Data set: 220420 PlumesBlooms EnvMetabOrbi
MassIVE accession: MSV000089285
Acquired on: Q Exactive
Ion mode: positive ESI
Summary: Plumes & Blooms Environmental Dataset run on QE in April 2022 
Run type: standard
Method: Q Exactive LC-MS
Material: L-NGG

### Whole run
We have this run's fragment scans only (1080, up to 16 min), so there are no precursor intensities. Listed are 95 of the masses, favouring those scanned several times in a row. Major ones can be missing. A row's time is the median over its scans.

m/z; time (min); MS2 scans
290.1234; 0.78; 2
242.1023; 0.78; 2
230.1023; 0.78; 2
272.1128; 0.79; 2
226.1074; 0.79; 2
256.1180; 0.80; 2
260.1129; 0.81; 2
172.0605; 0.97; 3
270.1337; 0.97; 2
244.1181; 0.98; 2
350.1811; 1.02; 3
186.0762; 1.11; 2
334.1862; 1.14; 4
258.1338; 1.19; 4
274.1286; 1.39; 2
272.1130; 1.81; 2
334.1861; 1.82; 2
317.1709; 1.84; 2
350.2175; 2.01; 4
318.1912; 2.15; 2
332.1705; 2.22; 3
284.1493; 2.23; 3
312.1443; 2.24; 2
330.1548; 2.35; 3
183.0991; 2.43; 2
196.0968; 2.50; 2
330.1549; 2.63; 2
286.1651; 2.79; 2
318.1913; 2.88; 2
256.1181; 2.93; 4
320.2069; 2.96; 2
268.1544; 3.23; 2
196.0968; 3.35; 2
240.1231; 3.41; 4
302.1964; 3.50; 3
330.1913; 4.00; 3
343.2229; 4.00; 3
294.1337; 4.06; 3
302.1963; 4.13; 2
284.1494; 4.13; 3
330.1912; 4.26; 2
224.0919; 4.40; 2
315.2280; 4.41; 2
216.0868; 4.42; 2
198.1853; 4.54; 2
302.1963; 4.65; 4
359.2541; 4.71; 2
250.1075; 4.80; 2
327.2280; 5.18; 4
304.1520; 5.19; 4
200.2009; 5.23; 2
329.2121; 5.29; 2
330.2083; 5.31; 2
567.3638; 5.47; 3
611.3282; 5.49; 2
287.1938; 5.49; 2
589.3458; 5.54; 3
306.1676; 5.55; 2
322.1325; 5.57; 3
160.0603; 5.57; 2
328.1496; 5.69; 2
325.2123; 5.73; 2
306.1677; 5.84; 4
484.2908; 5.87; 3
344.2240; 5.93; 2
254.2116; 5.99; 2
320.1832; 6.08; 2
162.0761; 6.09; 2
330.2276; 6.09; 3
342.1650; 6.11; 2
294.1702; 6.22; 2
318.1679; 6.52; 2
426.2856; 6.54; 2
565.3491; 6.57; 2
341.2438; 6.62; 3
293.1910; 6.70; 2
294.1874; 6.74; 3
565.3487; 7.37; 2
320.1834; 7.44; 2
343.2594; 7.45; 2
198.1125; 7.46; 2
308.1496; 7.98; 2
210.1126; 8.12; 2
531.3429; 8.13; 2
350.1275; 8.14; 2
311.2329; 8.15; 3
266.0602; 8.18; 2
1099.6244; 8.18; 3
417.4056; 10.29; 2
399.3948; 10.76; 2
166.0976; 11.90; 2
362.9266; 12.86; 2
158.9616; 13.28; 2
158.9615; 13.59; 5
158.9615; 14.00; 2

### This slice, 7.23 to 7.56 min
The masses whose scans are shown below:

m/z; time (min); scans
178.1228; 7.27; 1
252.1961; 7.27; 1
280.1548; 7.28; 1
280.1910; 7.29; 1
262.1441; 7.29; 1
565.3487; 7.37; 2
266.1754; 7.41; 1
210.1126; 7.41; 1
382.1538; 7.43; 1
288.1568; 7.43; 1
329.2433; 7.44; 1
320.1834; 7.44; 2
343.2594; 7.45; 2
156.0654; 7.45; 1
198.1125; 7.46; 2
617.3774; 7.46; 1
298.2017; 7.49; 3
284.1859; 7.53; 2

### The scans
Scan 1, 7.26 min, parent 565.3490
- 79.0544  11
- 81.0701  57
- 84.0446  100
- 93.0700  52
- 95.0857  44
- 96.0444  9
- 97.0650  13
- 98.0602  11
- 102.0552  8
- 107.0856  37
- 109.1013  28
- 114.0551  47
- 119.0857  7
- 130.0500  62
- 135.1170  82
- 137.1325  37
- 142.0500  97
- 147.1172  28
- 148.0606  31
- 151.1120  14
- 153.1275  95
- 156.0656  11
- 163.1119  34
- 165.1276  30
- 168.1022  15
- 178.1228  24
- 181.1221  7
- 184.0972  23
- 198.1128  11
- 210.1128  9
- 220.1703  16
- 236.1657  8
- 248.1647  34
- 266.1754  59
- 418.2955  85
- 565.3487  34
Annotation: Likely formula C30H48N2O8 ([M+H]+, ion C30H49N2O8+).
Peak assignments:
- 79.0544 = C6H7+
- 81.0701 = C6H9+
- 84.0446 = C4H6NO+
- 93.0700 = C7H9+
- 95.0857 = C7H11+
- 96.0444 = C5H6NO+
- 97.0650 = C6H9O+
- 98.0602 = C5H8NO+
- 102.0552 = C4H8NO2+
- 107.0856 = C8H11+
- 109.1013 = C8H13+
- 114.0551 = C5H8NO2+
- 119.0857 = C9H11+
- 135.1170 = C10H15+
- 137.1325 = C10H17+
- 147.1172 = C11H15+
- 148.0606 = C5H10NO4+
- 151.1120 = C10H15O+
- 153.1275 = C10H17O+
- 156.0656 = C7H10NO3+
- 163.1119 = C11H15O+
- 165.1276 = C11H17O+
- 168.1022 = C9H14NO2+
- 178.1228 = C11H16NO+
- 181.1221 = C11H17O2+
- 184.0972 = C9H14NO3+
- 198.1128 = C10H16NO3+
- 210.1128 = C11H16NO3+
- 220.1703 = C14H22NO+
- 236.1657 = C14H22NO2+
- 248.1647 = C15H22NO2+
- 266.1754 = C15H24NO3+
- 418.2955 = C25H40NO4+
- 565.3487 = C30H49N2O8+ (precursor)

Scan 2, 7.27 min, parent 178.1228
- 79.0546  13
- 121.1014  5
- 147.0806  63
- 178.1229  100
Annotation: The ion is C11H16NO+.
Peak assignments:
- 79.0546 = C6H7+ (C5H9NO lost)
- 121.1014 = C9H13+ (C2H3NO lost)
- 147.0806 = C10H11O+ (CH5N lost)
- 178.1229 = C11H16NO+ (precursor)

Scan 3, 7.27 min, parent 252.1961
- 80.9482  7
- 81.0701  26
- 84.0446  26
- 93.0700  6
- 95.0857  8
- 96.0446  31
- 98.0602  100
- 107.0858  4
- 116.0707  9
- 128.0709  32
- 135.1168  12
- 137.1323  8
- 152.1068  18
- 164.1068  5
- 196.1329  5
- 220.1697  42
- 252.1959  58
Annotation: The ion is C15H26NO2+.
Peak assignments:
- 81.0701 = C6H9+
- 84.0446 = C4H6NO+
- 93.0700 = C7H9+
- 95.0857 = C7H11+
- 96.0446 = C5H6NO+
- 98.0602 = C5H8NO+
- 107.0858 = C8H11+
- 116.0707 = C5H10NO2+
- 128.0709 = C6H10NO2+
- 135.1168 = C10H15+
- 137.1323 = C10H17+
- 152.1068 = C9H14NO+
- 164.1068 = C10H14NO+ (C5H12O lost)
- 196.1329 = C11H18NO2+ (C4H8 lost)
- 220.1697 = C14H22NO+ (CH4O lost)
- 252.1959 = C15H26NO2+ (precursor)

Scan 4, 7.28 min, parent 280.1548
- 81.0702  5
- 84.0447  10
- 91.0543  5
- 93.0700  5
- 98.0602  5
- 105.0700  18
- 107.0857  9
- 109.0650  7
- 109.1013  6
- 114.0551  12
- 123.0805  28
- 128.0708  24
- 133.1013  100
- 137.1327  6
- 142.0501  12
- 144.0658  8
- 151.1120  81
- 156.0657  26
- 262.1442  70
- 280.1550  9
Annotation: The ion is C15H22NO4+.
Peak assignments:
- 81.0702 = C6H9+
- 84.0447 = C4H6NO+
- 91.0543 = C7H7+
- 93.0700 = C7H9+
- 98.0602 = C5H8NO+
- 105.0700 = C8H9+
- 107.0857 = C8H11+
- 109.0650 = C7H9O+
- 109.1013 = C8H13+
- 114.0551 = C5H8NO2+
- 123.0805 = C8H11O+
- 128.0708 = C6H10NO2+
- 133.1013 = C10H13+
- 137.1327 = C10H17+
- 144.0658 = C6H10NO3+
- 151.1120 = C10H15O+
- 156.0657 = C7H10NO3+
- 262.1442 = C15H20NO3+ (H2O lost)
- 280.1550 = C15H22NO4+ (precursor)

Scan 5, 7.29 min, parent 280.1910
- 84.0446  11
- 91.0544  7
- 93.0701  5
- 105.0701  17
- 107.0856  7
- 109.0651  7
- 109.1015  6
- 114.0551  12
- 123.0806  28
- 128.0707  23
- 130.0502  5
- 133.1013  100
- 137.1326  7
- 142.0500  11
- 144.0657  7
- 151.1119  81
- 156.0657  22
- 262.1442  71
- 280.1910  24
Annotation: The ion is C16H26NO3+.
Peak assignments:
- 84.0446 = C4H6NO+
- 91.0544 = C7H7+
- 93.0701 = C7H9+
- 105.0701 = C8H9+
- 107.0856 = C8H11+
- 109.0651 = C7H9O+
- 109.1015 = C8H13+
- 114.0551 = C5H8NO2+
- 123.0806 = C8H11O+
- 128.0707 = C6H10NO2+
- 133.1013 = C10H13+
- 137.1326 = C10H17+
- 144.0657 = C6H10NO3+
- 151.1119 = C10H15O+
- 156.0657 = C7H10NO3+
- 280.1910 = C16H26NO3+ (precursor)

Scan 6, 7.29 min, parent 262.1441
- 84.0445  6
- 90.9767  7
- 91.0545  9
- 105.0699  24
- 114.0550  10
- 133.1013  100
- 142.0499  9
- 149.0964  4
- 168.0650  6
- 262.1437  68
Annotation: The ion is C15H20NO3+.
Peak assignments:
- 84.0445 = C4H6NO+
- 91.0545 = C7H7+
- 105.0699 = C8H9+
- 114.0550 = C5H8NO2+
- 133.1013 = C10H13+
- 149.0964 = C10H13O+
- 168.0650 = C8H10NO3+ (C7H10 lost)
- 262.1437 = C15H20NO3+ (precursor)

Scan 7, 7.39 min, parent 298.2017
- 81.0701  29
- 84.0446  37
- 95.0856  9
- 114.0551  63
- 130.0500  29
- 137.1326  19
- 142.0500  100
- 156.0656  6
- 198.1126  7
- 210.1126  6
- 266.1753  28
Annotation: Likely formula C16H27NO4 ([M+H]+, ion C16H28NO4+).
Peak assignments:
- 81.0701 = C6H9+
- 84.0446 = C4H6NO+
- 95.0856 = C7H11+
- 114.0551 = C5H8NO2+
- 137.1326 = C10H17+
- 156.0656 = C7H10NO3+
- 198.1126 = C10H16NO3+
- 210.1126 = C11H16NO3+ (C5H12O lost)
- 266.1753 = C15H24NO3+ (CH4O lost)
Structure candidates for C16H27NO4 [M+H]+, most likely first:
- 14% COC(=O)CCC(NCC=C(C)CCC=C(C)C)C(=O)O (in silico)
- 86% not listed

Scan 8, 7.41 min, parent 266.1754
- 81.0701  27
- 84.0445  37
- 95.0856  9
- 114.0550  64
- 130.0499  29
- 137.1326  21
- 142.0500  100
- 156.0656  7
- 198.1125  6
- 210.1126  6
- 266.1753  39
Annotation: The ion is C15H24NO3+.
Peak assignments:
- 81.0701 = C6H9+
- 84.0445 = C4H6NO+
- 95.0856 = C7H11+
- 114.0550 = C5H8NO2+
- 137.1326 = C10H17+
- 156.0656 = C7H10NO3+
- 198.1125 = C10H16NO3+ (C5H8 lost)
- 210.1126 = C11H16NO3+ (C4H8 lost)
- 266.1753 = C15H24NO3+ (precursor)

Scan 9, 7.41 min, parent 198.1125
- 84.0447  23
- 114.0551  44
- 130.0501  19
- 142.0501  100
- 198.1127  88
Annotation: The ion is C10H16NO3+. Likely class: Carboxylic acids and derivatives. Possibly formed in the source.
Peak assignments:
- 84.0447 = C4H6NO+
- 114.0551 = C5H8NO2+ (C5H8O lost)
- 198.1127 = C10H16NO3+ (precursor)

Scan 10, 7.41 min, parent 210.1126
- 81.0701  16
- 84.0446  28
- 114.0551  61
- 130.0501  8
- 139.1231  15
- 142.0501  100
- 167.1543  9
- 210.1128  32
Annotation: The ion is C11H16NO3+.
Peak assignments:
- 81.0701 = C6H9+
- 84.0446 = C4H6NO+
- 114.0551 = C5H8NO2+ (C6H8O lost)
- 210.1128 = C11H16NO3+ (precursor)

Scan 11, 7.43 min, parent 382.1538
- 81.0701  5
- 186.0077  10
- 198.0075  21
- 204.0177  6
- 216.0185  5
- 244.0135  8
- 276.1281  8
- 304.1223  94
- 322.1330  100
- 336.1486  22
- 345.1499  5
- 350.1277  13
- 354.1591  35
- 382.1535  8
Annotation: Mass differences fit CO to 354.1591, CH4O to 350.1277, CH2O2 to 336.1486, C2H4O2 to 322.1330. Small ions: 81.0701 C6H9+.

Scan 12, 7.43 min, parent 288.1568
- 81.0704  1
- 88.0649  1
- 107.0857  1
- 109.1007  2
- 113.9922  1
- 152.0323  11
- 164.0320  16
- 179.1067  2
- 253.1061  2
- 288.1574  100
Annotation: Ion formula probably C15H23NNaO3+.
Peak assignments:
- 81.0704 = C6H9+
- 107.0857 = C8H11+
- 109.1007 = C8H13+
- 152.0323 = C5H7NNaO3+
- 164.0320 = C6H7NNaO3+
- 179.1067 = C11H15O2+
- 288.1574 = C15H23NNaO3+ (precursor)

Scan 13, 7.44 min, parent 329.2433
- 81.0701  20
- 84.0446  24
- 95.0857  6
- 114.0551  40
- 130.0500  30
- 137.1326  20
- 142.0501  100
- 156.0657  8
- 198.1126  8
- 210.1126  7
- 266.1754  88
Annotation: Likely formula C17H29NO4 ([M+NH4]+, ion C17H33N2O4+). Likely class: Carboxylic acids and derivatives.
Peak assignments:
- 81.0701 = C6H9+
- 84.0446 = C4H6NO+
- 95.0857 = C7H11+
- 114.0551 = C5H8NO2+
- 137.1326 = C10H17+
- 156.0657 = C7H10NO3+
- 198.1126 = C10H16NO3+
- 266.1754 = C15H24NO3+

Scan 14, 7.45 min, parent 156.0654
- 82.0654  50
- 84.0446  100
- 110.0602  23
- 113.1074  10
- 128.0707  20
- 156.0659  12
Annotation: The ion is C7H10NO3+.
Peak assignments:
- 82.0654 = C5H8N+ (C2H2O3 lost)
- 84.0446 = C4H6NO+ (C3H4O2 lost)
- 110.0602 = C6H8NO+ (CH2O2 lost)
- 128.0707 = C6H10NO2+ (CO lost)
- 156.0659 = C7H10NO3+ (precursor)

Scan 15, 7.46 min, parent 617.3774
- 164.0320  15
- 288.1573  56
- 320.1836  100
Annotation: Likely formula C16H27NO4 ([2M+Na]+, ion C32H54N2NaO8+). Another ion of the same compound would help confirm this.
Peak assignments:
- 164.0320 = C6H7NNaO3+
- 288.1573 = C15H23NNaO3+
- 320.1836 = C16H27NNaO4+

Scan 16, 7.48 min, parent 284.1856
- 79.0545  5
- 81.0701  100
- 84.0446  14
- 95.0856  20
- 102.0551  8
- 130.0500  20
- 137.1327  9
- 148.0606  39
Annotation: [M]+ of N-geranyl-L-glutamic acid (C15H26NO4); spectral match. CC(C)=CCCC(C)=CC[NH2+]C(CCC(=O)O)C(=O)O.
Peak assignments:
- 79.0545 = C6H7+
- 81.0701 = C6H9+
- 84.0446 = C4H6NO+
- 95.0856 = C7H11+
- 102.0551 = C4H8NO2+
- 137.1327 = C10H17+ (*CC=C(C)CCC=C(C)C)
- 148.0606 = C5H10NO4+

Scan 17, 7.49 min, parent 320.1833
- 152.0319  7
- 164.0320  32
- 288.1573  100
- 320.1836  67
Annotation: Appears at about the same time as scan 15, and together they fit one molecule, C16H27NO4, as [2M+Na]+ there and [M+Na]+ here. The ion is then C16H27NNaO4+.
Peak assignments:
- 152.0319 = C5H7NNaO3+
- 164.0320 = C6H7NNaO3+
- 288.1573 = C15H23NNaO3+ (CH4O lost)
- 320.1836 = C16H27NNaO4+ (precursor)

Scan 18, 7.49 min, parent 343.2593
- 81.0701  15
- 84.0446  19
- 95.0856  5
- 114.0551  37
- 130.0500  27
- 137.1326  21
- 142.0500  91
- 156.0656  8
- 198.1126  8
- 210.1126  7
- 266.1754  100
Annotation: Ion formula probably C18H35N2O4+.
Peak assignments:
- 81.0701 = C6H9+
- 84.0446 = C4H6NO+
- 95.0856 = C7H11+
- 114.0551 = C5H8NO2+
- 137.1326 = C10H17+
- 156.0656 = C7H10NO3+
- 198.1126 = C10H16NO3+
- 266.1754 = C15H24NO3+

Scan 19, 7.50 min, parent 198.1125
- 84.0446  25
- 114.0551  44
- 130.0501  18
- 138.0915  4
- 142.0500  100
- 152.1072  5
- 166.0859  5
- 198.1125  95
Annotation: The ion is C10H16NO3+. Possibly formed in the source.
Peak assignments:
- 84.0446 = C4H6NO+
- 114.0551 = C5H8NO2+ (C5H8O lost)
- 138.0915 = C8H12NO+ (C2H4O2 lost)
- 152.1072 = C9H14NO+ (CH2O2 lost)
- 166.0859 = C9H12NO2+ (CH4O lost)
- 198.1125 = C10H16NO3+ (precursor)

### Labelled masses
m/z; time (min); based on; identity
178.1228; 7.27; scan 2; C11H16NO+
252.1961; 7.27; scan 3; C15H26NO2+
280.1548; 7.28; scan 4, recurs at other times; C15H22NO4+ (perhaps background, or a peak's tail)
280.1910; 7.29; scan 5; C16H26NO3+
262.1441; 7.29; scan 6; C15H20NO3+
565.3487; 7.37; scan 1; probably C30H48N2O8 [M+H]+
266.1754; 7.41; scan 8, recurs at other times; C15H24NO3+ (perhaps background, or a peak's tail)
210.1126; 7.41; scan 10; C11H16NO3+
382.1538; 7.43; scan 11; no label
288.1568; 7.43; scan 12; tentatively C15H23NNaO3+
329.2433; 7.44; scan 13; probably C17H29NO4 [M+NH4]+
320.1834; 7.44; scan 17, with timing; probably [M+Na]+ of the molecule that gives 617.3774 (C16H27NO4)
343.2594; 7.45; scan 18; tentatively C18H35N2O4+
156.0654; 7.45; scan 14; C7H10NO3+
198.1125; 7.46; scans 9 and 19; C10H16NO3+
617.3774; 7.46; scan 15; probably C16H27NO4 [2M+Na]+
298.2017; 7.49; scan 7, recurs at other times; probably C16H27NO4 [M+H]+ (perhaps background, or a peak's tail)
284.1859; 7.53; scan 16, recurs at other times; putatively N-geranyl-L-glutamic acid, C15H26NO4 [M]+ (perhaps background, or a peak's tail)

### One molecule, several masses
- At 7.46 min, 2 masses probably come from one molecule, C16H27NO4: 617.3774 [2M+Na]+ and 320.1834 [M+Na]+.